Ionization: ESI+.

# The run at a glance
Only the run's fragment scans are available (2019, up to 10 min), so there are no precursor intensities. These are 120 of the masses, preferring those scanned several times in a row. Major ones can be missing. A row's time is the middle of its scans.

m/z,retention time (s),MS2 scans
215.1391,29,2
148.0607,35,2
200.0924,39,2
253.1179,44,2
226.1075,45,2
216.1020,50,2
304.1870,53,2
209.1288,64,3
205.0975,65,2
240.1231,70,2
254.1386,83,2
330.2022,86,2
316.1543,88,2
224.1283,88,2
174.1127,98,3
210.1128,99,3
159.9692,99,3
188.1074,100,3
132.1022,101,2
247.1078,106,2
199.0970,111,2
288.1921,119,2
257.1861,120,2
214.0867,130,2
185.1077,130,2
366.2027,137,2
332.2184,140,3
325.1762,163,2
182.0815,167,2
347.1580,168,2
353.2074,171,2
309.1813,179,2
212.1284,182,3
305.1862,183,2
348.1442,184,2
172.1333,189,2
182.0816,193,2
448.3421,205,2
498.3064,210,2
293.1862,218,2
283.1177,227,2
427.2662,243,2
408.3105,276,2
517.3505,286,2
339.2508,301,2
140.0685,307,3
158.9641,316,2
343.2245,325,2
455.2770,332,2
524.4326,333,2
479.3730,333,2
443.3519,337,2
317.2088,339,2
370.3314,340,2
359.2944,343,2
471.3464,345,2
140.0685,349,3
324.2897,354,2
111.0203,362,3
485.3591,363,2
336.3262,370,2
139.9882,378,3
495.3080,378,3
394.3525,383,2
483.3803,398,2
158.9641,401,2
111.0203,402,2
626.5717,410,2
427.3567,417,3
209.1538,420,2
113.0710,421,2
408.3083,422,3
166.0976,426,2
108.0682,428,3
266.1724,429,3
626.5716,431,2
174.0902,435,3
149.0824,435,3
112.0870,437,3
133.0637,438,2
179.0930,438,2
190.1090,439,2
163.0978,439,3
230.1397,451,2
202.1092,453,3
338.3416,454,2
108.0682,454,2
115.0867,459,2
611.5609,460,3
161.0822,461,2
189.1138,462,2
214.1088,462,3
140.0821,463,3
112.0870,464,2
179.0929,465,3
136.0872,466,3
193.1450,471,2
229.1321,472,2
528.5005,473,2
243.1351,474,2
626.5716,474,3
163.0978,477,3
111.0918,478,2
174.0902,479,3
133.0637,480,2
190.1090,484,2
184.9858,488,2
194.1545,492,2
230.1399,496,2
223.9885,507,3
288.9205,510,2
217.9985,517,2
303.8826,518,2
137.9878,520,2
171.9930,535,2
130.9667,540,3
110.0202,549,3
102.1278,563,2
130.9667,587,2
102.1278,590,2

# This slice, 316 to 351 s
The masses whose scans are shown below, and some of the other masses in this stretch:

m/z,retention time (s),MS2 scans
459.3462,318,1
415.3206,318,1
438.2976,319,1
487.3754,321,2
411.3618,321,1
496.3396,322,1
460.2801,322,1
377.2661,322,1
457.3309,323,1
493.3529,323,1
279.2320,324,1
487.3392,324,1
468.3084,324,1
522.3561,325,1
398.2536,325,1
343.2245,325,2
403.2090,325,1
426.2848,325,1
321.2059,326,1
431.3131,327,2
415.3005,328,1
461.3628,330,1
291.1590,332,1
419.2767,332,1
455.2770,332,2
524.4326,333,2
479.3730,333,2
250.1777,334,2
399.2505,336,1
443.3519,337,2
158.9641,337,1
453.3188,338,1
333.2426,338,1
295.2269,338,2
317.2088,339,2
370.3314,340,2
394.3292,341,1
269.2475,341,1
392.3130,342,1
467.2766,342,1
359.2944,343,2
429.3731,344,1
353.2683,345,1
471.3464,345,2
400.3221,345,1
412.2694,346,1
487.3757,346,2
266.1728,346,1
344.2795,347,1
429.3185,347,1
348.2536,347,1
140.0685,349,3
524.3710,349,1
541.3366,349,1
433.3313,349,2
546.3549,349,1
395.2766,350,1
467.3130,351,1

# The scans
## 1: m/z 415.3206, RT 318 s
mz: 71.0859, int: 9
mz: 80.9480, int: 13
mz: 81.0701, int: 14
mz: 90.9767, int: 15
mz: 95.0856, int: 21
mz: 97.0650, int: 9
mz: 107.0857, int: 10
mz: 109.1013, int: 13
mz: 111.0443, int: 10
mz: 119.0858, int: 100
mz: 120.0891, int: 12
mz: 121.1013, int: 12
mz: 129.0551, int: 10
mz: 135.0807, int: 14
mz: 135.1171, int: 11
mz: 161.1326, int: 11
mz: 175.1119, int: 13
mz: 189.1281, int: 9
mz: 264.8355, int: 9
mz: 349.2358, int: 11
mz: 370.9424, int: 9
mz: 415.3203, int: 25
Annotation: Ion formula C27H43O3+; adduct and structure open.
Peaks:
- 415.3203 = C27H43O3+ (precursor)
- 189.1281 = C13H17O+
- 175.1119 = C12H15O+
- 161.1326 = C12H17+
- 135.1171 = C10H15+
- 135.0807 = C9H11O+
- 129.0551 = C6H9O3+
- 121.1013 = C9H13+
- 119.0858 = C9H11+
- 111.0443 = C6H7O2+
- 109.1013 = C8H13+
- 107.0857 = C8H11+
- 97.0650 = C6H9O+
- 95.0856 = C7H11+
- 81.0701 = C6H9+
- 71.0859 = C5H11+

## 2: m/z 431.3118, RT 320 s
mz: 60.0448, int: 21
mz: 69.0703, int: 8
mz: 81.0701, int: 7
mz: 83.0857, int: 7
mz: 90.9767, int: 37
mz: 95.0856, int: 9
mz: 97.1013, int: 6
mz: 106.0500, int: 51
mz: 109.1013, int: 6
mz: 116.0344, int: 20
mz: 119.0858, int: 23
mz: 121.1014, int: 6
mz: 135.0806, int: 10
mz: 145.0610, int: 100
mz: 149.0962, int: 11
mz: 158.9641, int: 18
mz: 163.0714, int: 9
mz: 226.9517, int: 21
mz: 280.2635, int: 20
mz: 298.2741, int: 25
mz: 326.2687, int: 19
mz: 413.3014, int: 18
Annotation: Likely formula C22H42N2O6 ([M+H]+, ion C22H43N2O6+).
Peaks:
- 413.3014 = C22H41N2O5+ loss of H2O
- 326.2687 = C19H36NO3+
- 298.2741 = C18H36NO2+
- 280.2635 = C18H34NO+
- 163.0714 = C5H11N2O4+
- 149.0962 = C10H13O+
- 145.0610 = C5H9N2O3+
- 135.0806 = C9H11O+
- 121.1014 = C9H13+
- 119.0858 = C9H11+
- 116.0344 = C4H6NO3+
- 109.1013 = C8H13+
- 106.0500 = C3H8NO3+
- 97.1013 = C7H13+
- 95.0856 = C7H11+
- 83.0857 = C6H11+
- 81.0701 = C6H9+
- 69.0703 = C5H9+
- 60.0448 = C2H6NO+

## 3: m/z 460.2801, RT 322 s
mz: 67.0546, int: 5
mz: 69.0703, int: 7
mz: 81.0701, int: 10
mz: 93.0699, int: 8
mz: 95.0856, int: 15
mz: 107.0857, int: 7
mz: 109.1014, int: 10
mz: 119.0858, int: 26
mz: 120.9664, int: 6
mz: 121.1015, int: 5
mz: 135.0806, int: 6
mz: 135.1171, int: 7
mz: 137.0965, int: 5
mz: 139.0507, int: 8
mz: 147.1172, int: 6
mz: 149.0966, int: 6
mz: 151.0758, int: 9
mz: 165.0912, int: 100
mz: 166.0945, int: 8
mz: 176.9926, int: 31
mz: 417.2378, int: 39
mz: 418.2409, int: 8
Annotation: Likely formula C21H44NO6P ([M+Na]+, ion C21H44NNaO6P+). This scan alone may not settle the call.
Peaks:
- 417.2378 = C19H39NaO6P+ loss of C2H5N
- 176.9926 = C3H7NaO5P+
- 165.0912 = C10H13O2+
- 151.0758 = C9H11O2+
- 149.0966 = C10H13O+
- 147.1172 = C11H15+
- 137.0965 = C9H13O+
- 135.1171 = C10H15+
- 135.0806 = C9H11O+
- 121.1015 = C9H13+
- 119.0858 = C9H11+
- 109.1014 = C8H13+
- 107.0857 = C8H11+
- 95.0856 = C7H11+
- 93.0699 = C7H9+
- 81.0701 = C6H9+
- 69.0703 = C5H9+
- 67.0546 = C5H7+

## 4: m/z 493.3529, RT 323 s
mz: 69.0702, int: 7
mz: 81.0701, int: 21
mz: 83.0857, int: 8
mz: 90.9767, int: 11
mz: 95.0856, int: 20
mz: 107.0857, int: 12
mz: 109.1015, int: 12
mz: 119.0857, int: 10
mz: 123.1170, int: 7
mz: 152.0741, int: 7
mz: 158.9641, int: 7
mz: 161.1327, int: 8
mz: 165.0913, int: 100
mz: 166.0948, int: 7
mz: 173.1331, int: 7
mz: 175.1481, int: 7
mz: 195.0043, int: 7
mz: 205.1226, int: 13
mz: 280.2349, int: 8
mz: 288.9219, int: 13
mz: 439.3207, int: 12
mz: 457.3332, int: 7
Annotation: Likely formula C29H48O6 ([M+H]+, ion C29H49O6+). Class: Prenol lipids.
Peaks:
- 457.3332 = C29H45O4+ loss of 2 H2O
- 439.3207 = C29H43O3+ loss of 3 H2O
- 205.1226 = C13H17O2+
- 175.1481 = C13H19+
- 173.1331 = C13H17+
- 165.0913 = C10H13O2+
- 161.1327 = C12H17+
- 123.1170 = C9H15+
- 119.0857 = C9H11+
- 109.1015 = C8H13+
- 107.0857 = C8H11+
- 95.0856 = C7H11+
- 83.0857 = C6H11+
- 81.0701 = C6H9+
- 69.0702 = C5H9+

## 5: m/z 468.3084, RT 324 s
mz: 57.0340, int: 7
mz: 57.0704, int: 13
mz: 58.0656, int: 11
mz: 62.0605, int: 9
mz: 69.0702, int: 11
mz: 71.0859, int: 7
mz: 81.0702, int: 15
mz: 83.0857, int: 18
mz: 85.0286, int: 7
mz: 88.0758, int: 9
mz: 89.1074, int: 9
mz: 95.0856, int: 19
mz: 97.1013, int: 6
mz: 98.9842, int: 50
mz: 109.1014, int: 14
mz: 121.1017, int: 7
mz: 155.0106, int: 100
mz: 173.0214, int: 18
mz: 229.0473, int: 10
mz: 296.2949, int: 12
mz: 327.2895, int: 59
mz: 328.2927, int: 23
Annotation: Fragments are those of a lysophosphatidylethanolamine. Mass fits LPE 17:0, C22H46NO7P, as [M+H]+.
Peaks:
- 327.2895 = C20H39O3+
- 296.2949 = C19H38NO+
- 229.0473 = C6H14O7P+
- 173.0214 = C3H10O6P+
- 155.0106 = C3H8O5P+
- 121.1017 = C9H13+
- 109.1014 = C8H13+
- 98.9842 = H4O4P+
- 97.1013 = C7H13+
- 95.0856 = C7H11+
- 88.0758 = C4H10NO+
- 85.0286 = C4H5O2+
- 83.0857 = C6H11+
- 81.0702 = C6H9+
- 71.0859 = C5H11+
- 69.0702 = C5H9+
- 62.0605 = C2H8NO+
- 58.0656 = C3H8N+
- 57.0704 = C4H9+
- 57.0340 = C3H5O+

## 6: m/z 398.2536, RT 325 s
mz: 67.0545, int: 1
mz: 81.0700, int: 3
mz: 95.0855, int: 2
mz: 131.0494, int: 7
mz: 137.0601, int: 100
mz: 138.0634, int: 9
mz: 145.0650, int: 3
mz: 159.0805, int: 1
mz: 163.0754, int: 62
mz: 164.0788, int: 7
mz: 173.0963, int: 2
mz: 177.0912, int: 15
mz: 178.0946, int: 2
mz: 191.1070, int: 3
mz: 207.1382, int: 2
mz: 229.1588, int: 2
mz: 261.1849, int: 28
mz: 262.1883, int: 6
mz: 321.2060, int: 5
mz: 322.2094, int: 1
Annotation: Tentatively Diacetoxy-6-gingerdiol, CCCCCC(CC(CCc1ccc(O)c(OC)c1)OC(C)=O)OC(C)=O or a related isomer (C21H32O6, [M+NH4]+).
Peaks:
- 321.2060 = C19H29O4+ loss of C2H7NO2
- 261.1849 = C17H25O2+
- 177.0912 = C11H13O2+
- 163.0754 = C10H11O2+
- 137.0601 = C8H9O2+
- 131.0494 = C9H7O+

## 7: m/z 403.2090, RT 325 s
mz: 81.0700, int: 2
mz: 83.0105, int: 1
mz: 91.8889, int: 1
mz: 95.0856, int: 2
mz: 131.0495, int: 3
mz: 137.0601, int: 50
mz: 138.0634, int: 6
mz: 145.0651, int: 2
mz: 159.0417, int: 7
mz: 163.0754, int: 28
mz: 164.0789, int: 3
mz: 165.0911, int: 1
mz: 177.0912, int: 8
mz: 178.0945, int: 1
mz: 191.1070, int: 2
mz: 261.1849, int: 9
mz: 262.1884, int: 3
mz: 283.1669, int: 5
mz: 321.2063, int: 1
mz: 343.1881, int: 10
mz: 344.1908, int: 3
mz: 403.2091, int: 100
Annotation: Appears at about the same time as scan 6, and together they fit one molecule, C21H32O6, as [M+NH4]+ there and [M+Na]+ here. Likely Diacetoxy-6-gingerdiol, CCCCCC(CC(CCc1ccc(O)c(OC)c1)OC(C)=O)OC(C)=O or a close isomer (C21H32O6, [M+Na]+). Class: Fatty Acyls.
Peaks:
- 403.2091 = C21H32NaO6+ (precursor)
- 343.1881 = C19H28NaO4+ loss of C2H4O2
- 283.1669 = C17H24NaO2+
- 261.1849 = C17H25O2+
- 177.0912 = C11H13O2+
- 163.0754 = C10H11O2+
- 159.0417 = C8H8NaO2+
- 137.0601 = C8H9O2+
- 131.0495 = C9H7O+
- 81.0700 = C6H9+

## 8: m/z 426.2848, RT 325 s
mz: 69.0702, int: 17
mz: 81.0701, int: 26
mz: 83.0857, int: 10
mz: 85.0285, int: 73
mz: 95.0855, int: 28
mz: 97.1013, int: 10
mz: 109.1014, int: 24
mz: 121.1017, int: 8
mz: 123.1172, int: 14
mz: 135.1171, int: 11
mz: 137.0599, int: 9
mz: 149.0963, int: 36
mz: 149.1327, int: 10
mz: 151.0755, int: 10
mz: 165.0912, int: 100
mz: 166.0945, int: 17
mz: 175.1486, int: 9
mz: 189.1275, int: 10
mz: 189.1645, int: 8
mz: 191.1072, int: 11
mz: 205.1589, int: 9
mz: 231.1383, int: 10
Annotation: Level 3: CAR 16:3;O2 | C23H39NO6 | [M+H]+.
Peaks:
- 231.1383 = C15H19O2+
- 205.1589 = C14H21O+
- 191.1072 = C12H15O2+
- 189.1645 = C14H21+
- 189.1275 = C13H17O+
- 175.1486 = C13H19+
- 165.0912 = C10H13O2+
- 151.0755 = C9H11O2+
- 149.1327 = C11H17+
- 149.0963 = C10H13O+
- 137.0599 = C8H9O2+
- 135.1171 = C10H15+
- 123.1172 = C9H15+
- 121.1017 = C9H13+
- 109.1014 = C8H13+
- 97.1013 = C7H13+
- 95.0855 = C7H11+
- 85.0285 = C4H5O2+
- 83.0857 = C6H11+
- 81.0701 = C6H9+
- 69.0702 = C5H9+

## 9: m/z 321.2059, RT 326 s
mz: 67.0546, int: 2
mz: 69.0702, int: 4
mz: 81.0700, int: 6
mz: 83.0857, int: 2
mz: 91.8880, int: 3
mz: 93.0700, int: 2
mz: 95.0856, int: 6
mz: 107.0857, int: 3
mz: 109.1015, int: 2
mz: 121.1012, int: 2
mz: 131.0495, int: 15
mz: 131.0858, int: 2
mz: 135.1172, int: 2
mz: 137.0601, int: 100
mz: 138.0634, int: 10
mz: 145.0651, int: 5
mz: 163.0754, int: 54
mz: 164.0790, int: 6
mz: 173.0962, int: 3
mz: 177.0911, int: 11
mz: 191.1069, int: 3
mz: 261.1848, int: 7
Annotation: Ion formula C19H29O4+; adduct and structure open.
Peaks:
- 261.1848 = C17H25O2+ loss of C2H4O2
- 177.0911 = C11H13O2+
- 163.0754 = C10H11O2+
- 145.0651 = C10H9O+
- 137.0601 = C8H9O2+
- 131.0495 = C9H7O+
- 95.0856 = C7H11+
- 81.0700 = C6H9+

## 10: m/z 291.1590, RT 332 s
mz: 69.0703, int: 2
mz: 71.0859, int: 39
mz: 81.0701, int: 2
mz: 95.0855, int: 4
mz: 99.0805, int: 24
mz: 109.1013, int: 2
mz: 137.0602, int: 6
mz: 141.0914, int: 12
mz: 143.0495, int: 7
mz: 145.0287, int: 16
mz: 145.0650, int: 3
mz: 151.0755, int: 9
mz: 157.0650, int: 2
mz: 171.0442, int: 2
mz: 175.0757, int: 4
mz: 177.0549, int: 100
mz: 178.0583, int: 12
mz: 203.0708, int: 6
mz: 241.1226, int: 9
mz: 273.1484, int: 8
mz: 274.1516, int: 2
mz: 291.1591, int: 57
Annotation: Tentatively 3-hydroxy-1-(4-hydroxy-3-methoxyphenyl)deca-1,3-dien-5-one, CCCCCC(=O)C=C(O)C=Cc1ccc(O)c(OC)c1 (C17H22O4, [M+H]+).
Peaks:
- 291.1591 = C17H23O4+ (precursor)
- 273.1484 = C17H21O3+ loss of H2O
- 241.1226 = C16H17O2+
- 203.0708 = C12H11O3+ loss of C5H12O
- 177.0549 = C10H9O3+
- 175.0757 = C11H11O2+
- 151.0755 = C9H11O2+
- 145.0287 = C9H5O2+
- 143.0495 = C10H7O+
- 141.0914 = C8H13O2+
- 137.0602 = C8H9O2+
- 99.0805 = C6H11O+
- 71.0859 = C5H11+
Chance of each structure for C17H22O4 [M+H]+:
- 3-hydroxy-1-(4-hydroxy-3-methoxyphenyl)deca-1,3-dien-5-one, CCCCCC(=O)C=C(O)C=Cc1ccc(O)c(OC)c1, p=53%
- CCCCCC(=O)C=C(O)C=Cc1ccc(O)c(CO)c1, p=4%
- not listed, p=43%

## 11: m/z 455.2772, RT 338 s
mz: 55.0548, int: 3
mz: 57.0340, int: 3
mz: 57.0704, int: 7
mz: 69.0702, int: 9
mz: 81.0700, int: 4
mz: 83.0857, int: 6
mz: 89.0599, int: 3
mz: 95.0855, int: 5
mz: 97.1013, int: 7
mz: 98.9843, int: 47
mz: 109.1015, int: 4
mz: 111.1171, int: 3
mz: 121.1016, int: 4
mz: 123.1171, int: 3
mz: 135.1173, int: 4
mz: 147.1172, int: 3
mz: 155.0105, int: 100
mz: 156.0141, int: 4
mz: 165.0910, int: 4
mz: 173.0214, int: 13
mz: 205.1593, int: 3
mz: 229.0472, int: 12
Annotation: Ion formula C21H44O8P+; adduct and structure open. Class: Glycerophospholipids.
Peaks:
- 229.0472 = C6H14O7P+
- 173.0214 = C3H10O6P+
- 165.0910 = C10H13O2+
- 155.0105 = C3H8O5P+
- 98.9843 = H4O4P+
- 97.1013 = C7H13+
- 95.0855 = C7H11+
- 83.0857 = C6H11+
- 81.0700 = C6H9+
- 69.0702 = C5H9+
- 57.0704 = C4H9+

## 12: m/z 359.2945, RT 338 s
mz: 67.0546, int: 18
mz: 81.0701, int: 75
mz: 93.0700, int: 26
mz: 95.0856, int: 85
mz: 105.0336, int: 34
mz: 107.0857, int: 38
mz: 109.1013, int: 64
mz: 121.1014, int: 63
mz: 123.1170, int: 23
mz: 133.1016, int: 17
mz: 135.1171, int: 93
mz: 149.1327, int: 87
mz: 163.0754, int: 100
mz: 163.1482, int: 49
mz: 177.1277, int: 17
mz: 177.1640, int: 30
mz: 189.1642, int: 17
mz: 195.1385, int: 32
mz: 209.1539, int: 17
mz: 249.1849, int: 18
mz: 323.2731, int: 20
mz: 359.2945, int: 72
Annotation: [M+H-H2O]+ of Lithocholic acid (C24H40O3); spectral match. C(CC(C)C1CCC2C3CCC4CC(O)CCC4(C)C3CCC12C)C(=O)O.
Peaks:
- 359.2945 = C24H39O2+ (precursor)
- 323.2731 = C24H35+ loss of 2 H2O
- 249.1849 = C16H25O2+
- 209.1539 = C13H21O2+
- 195.1385 = C12H19O2+
- 189.1642 = C14H21+
- 177.1640 = C13H21+
- 177.1277 = C12H17O+
- 163.1482 = C12H19+
- 163.0754 = C10H11O2+
- 149.1327 = C11H17+
- 135.1171 = C10H15+
- 133.1016 = C10H13+
- 123.1170 = C9H15+
- 121.1014 = C9H13+
- 109.1013 = C8H13+
- 107.0857 = C8H11+
- 95.0856 = C7H11+
- 93.0700 = C7H9+
- 81.0701 = C6H9+

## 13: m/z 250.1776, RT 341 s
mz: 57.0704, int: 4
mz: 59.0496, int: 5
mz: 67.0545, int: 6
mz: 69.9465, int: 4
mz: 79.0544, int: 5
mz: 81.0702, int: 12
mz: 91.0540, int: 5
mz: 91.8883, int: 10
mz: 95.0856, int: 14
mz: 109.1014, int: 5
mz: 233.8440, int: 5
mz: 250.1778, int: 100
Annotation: Ion formula C13H25NNaO2+; adduct and structure open. Another ion of the same compound would help confirm this.
Peaks:
- 250.1778 = C13H25NNaO2+ (precursor)
- 109.1014 = C8H13+
- 95.0856 = C7H11+
- 91.0540 = C7H7+
- 81.0702 = C6H9+
- 79.0544 = C6H7+
- 67.0545 = C5H7+
- 59.0496 = C3H7O+
- 57.0704 = C4H9+

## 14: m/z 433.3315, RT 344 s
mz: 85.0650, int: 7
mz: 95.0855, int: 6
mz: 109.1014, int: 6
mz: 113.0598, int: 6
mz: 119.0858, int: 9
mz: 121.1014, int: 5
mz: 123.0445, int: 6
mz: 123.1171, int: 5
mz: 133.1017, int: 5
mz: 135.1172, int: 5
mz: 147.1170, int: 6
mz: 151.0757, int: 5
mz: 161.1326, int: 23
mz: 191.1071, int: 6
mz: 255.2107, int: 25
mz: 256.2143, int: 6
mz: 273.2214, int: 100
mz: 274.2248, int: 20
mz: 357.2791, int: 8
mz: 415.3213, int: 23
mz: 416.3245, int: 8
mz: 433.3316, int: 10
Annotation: Ion formula C27H45O4+; adduct and structure open.
Peaks:
- 433.3316 = C27H45O4+ (precursor)
- 415.3213 = C27H43O3+ loss of H2O
- 357.2791 = C24H37O2+ loss of C3H8O2
- 273.2214 = C19H29O+
- 255.2107 = C19H27+
- 191.1071 = C12H15O2+
- 161.1326 = C12H17+
- 151.0757 = C9H11O2+
- 147.1170 = C11H15+
- 135.1172 = C10H15+
- 133.1017 = C10H13+
- 123.1171 = C9H15+
- 123.0445 = C7H7O2+
- 121.1014 = C9H13+
- 119.0858 = C9H11+
- 113.0598 = C6H9O2+
- 109.1014 = C8H13+
- 95.0855 = C7H11+
- 85.0650 = C5H9O+

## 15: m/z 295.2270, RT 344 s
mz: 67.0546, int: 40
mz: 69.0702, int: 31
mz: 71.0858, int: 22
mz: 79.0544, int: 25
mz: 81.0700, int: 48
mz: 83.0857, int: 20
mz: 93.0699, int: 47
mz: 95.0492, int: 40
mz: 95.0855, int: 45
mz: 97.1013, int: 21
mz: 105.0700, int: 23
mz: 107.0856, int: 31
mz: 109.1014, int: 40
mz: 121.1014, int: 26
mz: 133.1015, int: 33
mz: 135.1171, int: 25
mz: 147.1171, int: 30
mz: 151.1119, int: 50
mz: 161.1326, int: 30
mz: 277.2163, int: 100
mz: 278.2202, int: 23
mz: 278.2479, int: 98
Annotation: Likely formula C18H30O3 ([M+H]+, ion C18H31O3+).
Peaks:
- 277.2163 = C18H29O2+ loss of H2O
- 161.1326 = C12H17+
- 151.1119 = C10H15O+
- 147.1171 = C11H15+
- 135.1171 = C10H15+
- 133.1015 = C10H13+
- 121.1014 = C9H13+
- 109.1014 = C8H13+
- 107.0856 = C8H11+
- 105.0700 = C8H9+
- 97.1013 = C7H13+
- 95.0855 = C7H11+
- 95.0492 = C6H7O+
- 93.0699 = C7H9+
- 83.0857 = C6H11+
- 81.0700 = C6H9+
- 79.0544 = C6H7+
- 71.0858 = C5H11+
- 69.0702 = C5H9+
- 67.0546 = C5H7+

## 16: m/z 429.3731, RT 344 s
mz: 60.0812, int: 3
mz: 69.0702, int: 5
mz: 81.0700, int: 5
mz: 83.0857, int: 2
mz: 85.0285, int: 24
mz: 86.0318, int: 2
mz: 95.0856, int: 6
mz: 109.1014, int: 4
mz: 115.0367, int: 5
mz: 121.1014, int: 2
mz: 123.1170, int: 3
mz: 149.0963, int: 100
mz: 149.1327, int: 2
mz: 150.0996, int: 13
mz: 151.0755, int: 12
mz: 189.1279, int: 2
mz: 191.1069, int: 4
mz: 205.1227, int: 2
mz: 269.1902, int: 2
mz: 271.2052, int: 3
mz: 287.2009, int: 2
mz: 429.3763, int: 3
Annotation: Ion formula C29H49O2+; adduct and structure open.
Peaks:
- 429.3763 = C29H49O2+ (precursor)
- 191.1069 = C12H15O2+
- 151.0755 = C9H11O2+
- 149.0963 = C10H13O+
- 109.1014 = C8H13+
- 95.0856 = C7H11+
- 85.0285 = C4H5O2+
- 81.0700 = C6H9+
- 69.0702 = C5H9+
Chance of each structure for C29H48O2 [M+H]+:
- CC(=CCCC1(C)CCc2c(C)c(O)c(C)c(C)c2O1)CCCC(C)CCCC(C)C, p=32%
- CCC(C)=CCCC(C)CCCC(C)CCCC1(C)CCc2cc(O)c(C)c(C)c2O1, p=4%
- Cc1c(C)c2c(c(C)c1O)CCC(C)(CCCC(C)CCCC(C)CCC1CC1C)O2, p=3%
- not listed, p=61%

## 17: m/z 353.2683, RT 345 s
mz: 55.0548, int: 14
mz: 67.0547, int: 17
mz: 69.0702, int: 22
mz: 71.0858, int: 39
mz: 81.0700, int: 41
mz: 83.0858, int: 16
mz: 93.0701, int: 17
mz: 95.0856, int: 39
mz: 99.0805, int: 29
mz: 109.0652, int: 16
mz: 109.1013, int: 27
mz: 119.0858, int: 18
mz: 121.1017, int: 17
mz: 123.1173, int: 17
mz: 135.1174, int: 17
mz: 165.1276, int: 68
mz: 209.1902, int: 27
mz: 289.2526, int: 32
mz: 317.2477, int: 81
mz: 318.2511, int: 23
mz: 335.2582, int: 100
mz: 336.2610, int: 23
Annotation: Level 3: related to FA 18:2;O, with +C3H4O (+56.0262 Da). So [M+H]+ of C21H36O4. The formula is firmer than the structure.
Peaks:
- 335.2582 = C21H35O3+ loss of H2O
- 317.2477 = C21H33O2+ loss of 2 H2O
- 289.2526 = C20H33O+ loss of CH2O2 + H2O
- 165.1276 = C11H17O+
- 135.1174 = C10H15+
- 123.1173 = C9H15+
- 121.1017 = C9H13+
- 119.0858 = C9H11+
- 109.1013 = C8H13+
- 99.0805 = C6H11O+
- 95.0856 = C7H11+
- 93.0701 = C7H9+
- 83.0858 = C6H11+
- 81.0700 = C6H9+
- 71.0858 = C5H11+
- 69.0702 = C5H9+
- 67.0547 = C5H7+
- 55.0548 = C4H7+

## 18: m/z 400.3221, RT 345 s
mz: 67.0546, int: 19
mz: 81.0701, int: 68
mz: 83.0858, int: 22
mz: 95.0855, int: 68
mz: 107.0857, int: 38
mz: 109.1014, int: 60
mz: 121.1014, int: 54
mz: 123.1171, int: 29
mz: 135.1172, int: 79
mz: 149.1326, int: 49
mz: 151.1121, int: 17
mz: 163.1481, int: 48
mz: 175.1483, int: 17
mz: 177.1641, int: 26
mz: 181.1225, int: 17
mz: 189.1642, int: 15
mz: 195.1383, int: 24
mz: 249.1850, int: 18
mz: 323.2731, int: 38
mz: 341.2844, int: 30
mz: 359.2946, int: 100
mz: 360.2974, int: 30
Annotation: Ion formula C26H42NO2+; adduct and structure open. Class: Steroids and steroid derivatives.
Peaks:
- 359.2946 = C24H39O2+ loss of C2H3N
- 341.2844 = C24H37O+ loss of C2H5NO
- 323.2731 = C24H35+ loss of C2H7NO2
- 249.1850 = C16H25O2+
- 195.1383 = C12H19O2+
- 189.1642 = C14H21+
- 181.1225 = C11H17O2+
- 177.1641 = C13H21+
- 175.1483 = C13H19+
- 163.1481 = C12H19+
- 151.1121 = C10H15O+
- 149.1326 = C11H17+
- 135.1172 = C10H15+
- 123.1171 = C9H15+
- 121.1014 = C9H13+
- 109.1014 = C8H13+
- 107.0857 = C8H11+
- 95.0855 = C7H11+
- 83.0858 = C6H11+
- 81.0701 = C6H9+
- 67.0546 = C5H7+

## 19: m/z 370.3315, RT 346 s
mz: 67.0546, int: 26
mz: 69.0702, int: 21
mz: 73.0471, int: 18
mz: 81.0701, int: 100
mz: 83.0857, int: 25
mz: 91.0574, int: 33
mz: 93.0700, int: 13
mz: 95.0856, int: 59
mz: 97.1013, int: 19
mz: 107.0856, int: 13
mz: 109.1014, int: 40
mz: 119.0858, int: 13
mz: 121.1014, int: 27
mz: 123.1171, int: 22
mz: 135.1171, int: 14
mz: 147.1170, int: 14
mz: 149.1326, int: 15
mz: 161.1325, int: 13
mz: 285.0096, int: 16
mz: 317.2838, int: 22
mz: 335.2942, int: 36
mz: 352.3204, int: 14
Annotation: Likely formula C22H43NO3 ([M+H]+, ion C22H44NO3+).
Peaks:
- 352.3204 = C22H42NO2+ loss of H2O
- 335.2942 = C22H39O2+ loss of H2O + NH3
- 317.2838 = C22H37O+ loss of 2 H2O + NH3
- 161.1325 = C12H17+
- 149.1326 = C11H17+
- 147.1170 = C11H15+
- 135.1171 = C10H15+
- 123.1171 = C9H15+
- 121.1014 = C9H13+
- 119.0858 = C9H11+
- 109.1014 = C8H13+
- 107.0856 = C8H11+
- 97.1013 = C7H13+
- 95.0856 = C7H11+
- 93.0700 = C7H9+
- 83.0857 = C6H11+
- 81.0701 = C6H9+
- 69.0702 = C5H9+
- 67.0546 = C5H7+

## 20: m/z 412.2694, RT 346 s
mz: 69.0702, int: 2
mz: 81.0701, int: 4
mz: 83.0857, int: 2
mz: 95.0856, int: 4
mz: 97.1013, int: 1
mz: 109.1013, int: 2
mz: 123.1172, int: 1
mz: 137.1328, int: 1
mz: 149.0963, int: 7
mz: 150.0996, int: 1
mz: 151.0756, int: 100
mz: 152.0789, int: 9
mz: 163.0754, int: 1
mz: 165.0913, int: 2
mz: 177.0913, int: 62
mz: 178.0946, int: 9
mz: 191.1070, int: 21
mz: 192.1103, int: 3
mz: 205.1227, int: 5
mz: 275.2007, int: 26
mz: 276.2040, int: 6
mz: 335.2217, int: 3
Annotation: Likely CCCCCC(CC(CCc1ccc(OC)c(OC)c1)OC(C)=O)OC(C)=O or a close isomer (C22H34O6, [M+NH4]+). Class: Fatty Acyls.
Peaks:
- 275.2007 = C18H27O2+
- 205.1227 = C13H17O2+
- 191.1070 = C12H15O2+
- 177.0913 = C11H13O2+
- 151.0756 = C9H11O2+
- 149.0963 = C10H13O+

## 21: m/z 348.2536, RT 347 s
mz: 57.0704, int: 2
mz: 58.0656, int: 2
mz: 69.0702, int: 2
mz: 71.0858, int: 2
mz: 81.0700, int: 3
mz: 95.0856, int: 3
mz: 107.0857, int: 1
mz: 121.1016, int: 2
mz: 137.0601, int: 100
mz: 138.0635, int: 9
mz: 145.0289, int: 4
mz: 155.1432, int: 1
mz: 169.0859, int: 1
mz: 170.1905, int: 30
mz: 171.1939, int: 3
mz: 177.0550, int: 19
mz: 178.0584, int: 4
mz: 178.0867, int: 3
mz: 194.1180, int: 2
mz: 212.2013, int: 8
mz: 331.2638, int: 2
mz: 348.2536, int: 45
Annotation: Ion formula C21H34NO3+; adduct and structure open.
Peaks:
- 348.2536 = C21H34NO3+ (precursor)
- 212.2013 = C13H26NO+
- 177.0550 = C10H9O3+
- 170.1905 = C11H24N+
- 145.0289 = C9H5O2+
- 137.0601 = C8H9O2+

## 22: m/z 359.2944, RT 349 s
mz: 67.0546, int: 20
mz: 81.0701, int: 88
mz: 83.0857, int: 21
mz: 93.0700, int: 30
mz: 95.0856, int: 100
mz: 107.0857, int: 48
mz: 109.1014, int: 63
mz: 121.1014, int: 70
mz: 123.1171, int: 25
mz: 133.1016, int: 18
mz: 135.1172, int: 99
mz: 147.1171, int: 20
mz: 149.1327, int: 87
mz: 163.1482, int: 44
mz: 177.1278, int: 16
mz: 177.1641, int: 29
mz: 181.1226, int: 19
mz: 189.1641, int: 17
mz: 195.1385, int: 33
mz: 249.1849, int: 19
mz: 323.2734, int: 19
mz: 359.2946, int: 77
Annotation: Ion formula C24H39O2+; adduct and structure open. Class: Steroids and steroid derivatives.
Peaks:
- 359.2946 = C24H39O2+ (precursor)
- 323.2734 = C24H35+ loss of 2 H2O
- 249.1849 = C16H25O2+
- 195.1385 = C12H19O2+
- 189.1641 = C14H21+
- 181.1226 = C11H17O2+
- 177.1641 = C13H21+
- 177.1278 = C12H17O+
- 163.1482 = C12H19+
- 149.1327 = C11H17+
- 147.1171 = C11H15+
- 135.1172 = C10H15+
- 133.1016 = C10H13+
- 123.1171 = C9H15+
- 121.1014 = C9H13+
- 109.1014 = C8H13+
- 107.0857 = C8H11+
- 95.0856 = C7H11+
- 93.0700 = C7H9+
- 83.0857 = C6H11+
- 81.0701 = C6H9+
- 67.0546 = C5H7+

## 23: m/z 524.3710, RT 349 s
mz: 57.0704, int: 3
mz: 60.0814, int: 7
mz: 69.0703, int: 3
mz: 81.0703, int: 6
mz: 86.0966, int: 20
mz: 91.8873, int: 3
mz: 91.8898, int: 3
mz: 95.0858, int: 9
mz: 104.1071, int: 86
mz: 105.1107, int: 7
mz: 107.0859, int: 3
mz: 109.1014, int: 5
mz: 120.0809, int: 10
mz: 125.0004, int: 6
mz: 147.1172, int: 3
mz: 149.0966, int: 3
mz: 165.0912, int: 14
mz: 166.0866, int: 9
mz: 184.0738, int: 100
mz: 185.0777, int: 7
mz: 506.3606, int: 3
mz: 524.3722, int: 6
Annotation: LPC 18:0, C26H54NO7P, [M+H]+; lysophosphatidylcholine by its class-specific fragments. The spectrum gives chain length, not branching or attachment site.
Peaks:
- 524.3722 = C26H55NO7P+ (precursor)
- 184.0738 = C5H15NO4P+
- 166.0866 = C9H12NO2+
- 165.0912 = C10H13O2+
- 125.0004 = C2H6O4P+
- 120.0809 = C8H10N+
- 109.1014 = C8H13+
- 104.1071 = C5H14NO+
- 95.0858 = C7H11+
- 86.0966 = C5H12N+
- 81.0703 = C6H9+
- 60.0814 = C3H10N+

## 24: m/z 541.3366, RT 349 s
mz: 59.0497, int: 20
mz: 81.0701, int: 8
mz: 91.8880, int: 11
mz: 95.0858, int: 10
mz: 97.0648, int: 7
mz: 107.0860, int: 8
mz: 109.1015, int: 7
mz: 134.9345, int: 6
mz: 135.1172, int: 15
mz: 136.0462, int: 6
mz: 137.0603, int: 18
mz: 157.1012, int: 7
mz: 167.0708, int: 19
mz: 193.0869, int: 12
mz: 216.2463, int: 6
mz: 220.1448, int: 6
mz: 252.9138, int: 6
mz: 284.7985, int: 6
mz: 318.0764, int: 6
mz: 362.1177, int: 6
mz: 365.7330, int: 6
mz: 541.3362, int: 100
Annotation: Low-mass fragments fit 167.0708 C9H11O3+, 157.1012 C12H13+, 137.0603 C8H9O2+, 135.1172 C10H15+, 109.1015 C8H13+, 107.0860 C8H11+, 97.0648 C6H9O+, 95.0858 C7H11+, 81.0701 C6H9+, 59.0497 C3H7O+. Ranked ion formulas (unconfirmed): C29H49O9+ 0.41.

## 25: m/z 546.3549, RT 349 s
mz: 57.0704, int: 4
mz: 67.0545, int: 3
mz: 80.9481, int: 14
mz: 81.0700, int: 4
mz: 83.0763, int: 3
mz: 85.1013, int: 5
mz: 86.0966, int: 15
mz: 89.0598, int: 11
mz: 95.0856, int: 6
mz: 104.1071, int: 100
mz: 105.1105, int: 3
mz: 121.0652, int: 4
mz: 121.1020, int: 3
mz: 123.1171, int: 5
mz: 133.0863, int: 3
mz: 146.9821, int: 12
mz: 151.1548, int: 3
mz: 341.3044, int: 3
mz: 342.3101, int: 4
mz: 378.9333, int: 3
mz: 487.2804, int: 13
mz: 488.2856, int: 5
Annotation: Elutes with scan 23, and together they fit one molecule, C26H54NO7P, as [M+H]+ there and [M+Na]+ here. Level 3: C26H54NO7P | [M+Na]+ | LPC 18:0 or isomer. Branching and the place of the chain on the backbone are not determined. Compound class: lysophosphatidylcholine.
Peaks:
- 487.2804 = C23H45NaO7P+ loss of C3H9N
- 341.3044 = C21H41O3+
- 146.9821 = C2H5NaO4P+
- 104.1071 = C5H14NO+
- 95.0856 = C7H11+
- 86.0966 = C5H12N+
- 85.1013 = C6H13+
- 81.0700 = C6H9+
- 57.0704 = C4H9+

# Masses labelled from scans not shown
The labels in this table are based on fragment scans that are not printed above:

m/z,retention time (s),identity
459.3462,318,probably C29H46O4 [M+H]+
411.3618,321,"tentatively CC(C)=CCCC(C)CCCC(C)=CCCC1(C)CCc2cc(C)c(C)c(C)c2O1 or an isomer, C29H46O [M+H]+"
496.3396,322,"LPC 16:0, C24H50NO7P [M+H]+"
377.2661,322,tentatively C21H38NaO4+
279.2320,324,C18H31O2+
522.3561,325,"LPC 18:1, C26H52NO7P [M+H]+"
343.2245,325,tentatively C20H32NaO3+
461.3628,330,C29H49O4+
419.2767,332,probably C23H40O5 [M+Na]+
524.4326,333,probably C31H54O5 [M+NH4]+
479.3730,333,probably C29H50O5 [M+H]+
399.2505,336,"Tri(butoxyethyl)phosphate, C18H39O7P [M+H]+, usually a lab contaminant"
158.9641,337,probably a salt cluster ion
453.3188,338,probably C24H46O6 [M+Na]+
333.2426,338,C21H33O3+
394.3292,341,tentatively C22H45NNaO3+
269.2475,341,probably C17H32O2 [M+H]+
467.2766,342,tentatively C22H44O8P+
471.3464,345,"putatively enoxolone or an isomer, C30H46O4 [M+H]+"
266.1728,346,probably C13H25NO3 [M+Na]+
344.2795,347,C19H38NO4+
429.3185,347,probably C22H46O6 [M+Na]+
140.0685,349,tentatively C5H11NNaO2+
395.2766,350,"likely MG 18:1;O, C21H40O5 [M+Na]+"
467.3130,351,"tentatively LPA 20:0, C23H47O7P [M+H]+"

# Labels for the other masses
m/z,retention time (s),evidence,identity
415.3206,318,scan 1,C27H43O3+
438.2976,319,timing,probably [M+H]+ of the molecule that gives 460.2801 (C21H44NO6P)
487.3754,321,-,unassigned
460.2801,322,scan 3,probably C21H44NO6P [M+Na]+
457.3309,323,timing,probably [M+H-2H2O]+ of the molecule that gives 493.3529 (C29H48O6)
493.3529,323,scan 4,probably C29H48O6 [M+H]+
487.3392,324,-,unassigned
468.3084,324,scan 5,"LPE 17:0, C22H46NO7P [M+H]+"
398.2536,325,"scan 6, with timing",probably [M+NH4]+ of the molecule that gives 403.2090 (likely Diacetoxy-6-gingerdiol or an isomer)
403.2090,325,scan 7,"likely Diacetoxy-6-gingerdiol or an isomer, C21H32O6 [M+Na]+"
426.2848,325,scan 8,"CAR 16:3;O2, C23H39NO6 [M+H]+"
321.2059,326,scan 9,C19H29O4+
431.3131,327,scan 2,probably C22H42N2O6 [M+H]+
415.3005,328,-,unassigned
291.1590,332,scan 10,"tentatively 3-hydroxy-1-(4-hydroxy-3-methoxyphenyl)deca-1,3-dien-5-one, C17H22O4 [M+H]+"
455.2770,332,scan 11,C21H44O8P+
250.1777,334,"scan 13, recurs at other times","probably C13H25NNaO2+ (perhaps background, or a peak's tail)"
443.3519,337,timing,probably [M+H-2H2O]+ of the molecule that gives 479.3730 (C29H50O5)
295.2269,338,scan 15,probably C18H30O3 [M+H]+
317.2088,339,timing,probably [M+Na]+ of the molecule that gives 295.2269 (C18H30O3)
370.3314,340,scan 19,probably C22H43NO3 [M+H]+
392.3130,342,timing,probably [M+Na]+ of the molecule that gives 370.3314 (C22H43NO3)
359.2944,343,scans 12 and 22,"putatively Lithocholic acid, C24H40O3 [M+H-H2O]+"
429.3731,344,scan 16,C29H49O2+
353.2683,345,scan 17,probably C21H36O4 [M+H]+
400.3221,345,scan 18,C26H42NO2+
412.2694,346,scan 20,"likely CCCCCC(CC(CCc1ccc(OC)c(OC)c1)OC(C)=O)OC(C)=O or an isomer, C22H34O6 [M+NH4]+"
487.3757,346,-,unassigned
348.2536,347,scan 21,C21H34NO3+
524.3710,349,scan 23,"LPC 18:0, C26H54NO7P [M+H]+"
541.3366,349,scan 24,unassigned
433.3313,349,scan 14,C27H45O4+
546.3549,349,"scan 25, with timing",probably [M+Na]+ of the molecule that gives 524.3710 (LPC 18:0)

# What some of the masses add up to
- At 322 s, 2 masses probably come from one molecule, C21H44NO6P: 460.2801 [M+Na]+ and 438.2976 [M+H]+.
- At 323 s, 2 masses probably come from one molecule, C29H48O6: 493.3529 [M+H]+ and 457.3309 [M+H-2H2O]+.
- At 325 s, 2 masses probably come from one molecule, likely Diacetoxy-6-gingerdiol or an isomer (C21H32O6): 403.2090 [M+Na]+ and 398.2536 [M+NH4]+.
- At 333 s, 2 masses probably come from one molecule, C29H50O5: 479.3730 [M+H]+ and 443.3519 [M+H-2H2O]+.
- At 338 s, 2 masses probably come from one molecule, C18H30O3: 295.2269 [M+H]+ and 317.2088 [M+Na]+.
- At 340 s, 2 masses probably come from one molecule, C22H43NO3: 370.3314 [M+H]+ and 392.3130 [M+Na]+.
- At 349 s, 2 masses probably come from one molecule, LPC 18:0 (C26H54NO7P): 524.3710 [M+H]+ and 546.3549 [M+Na]+.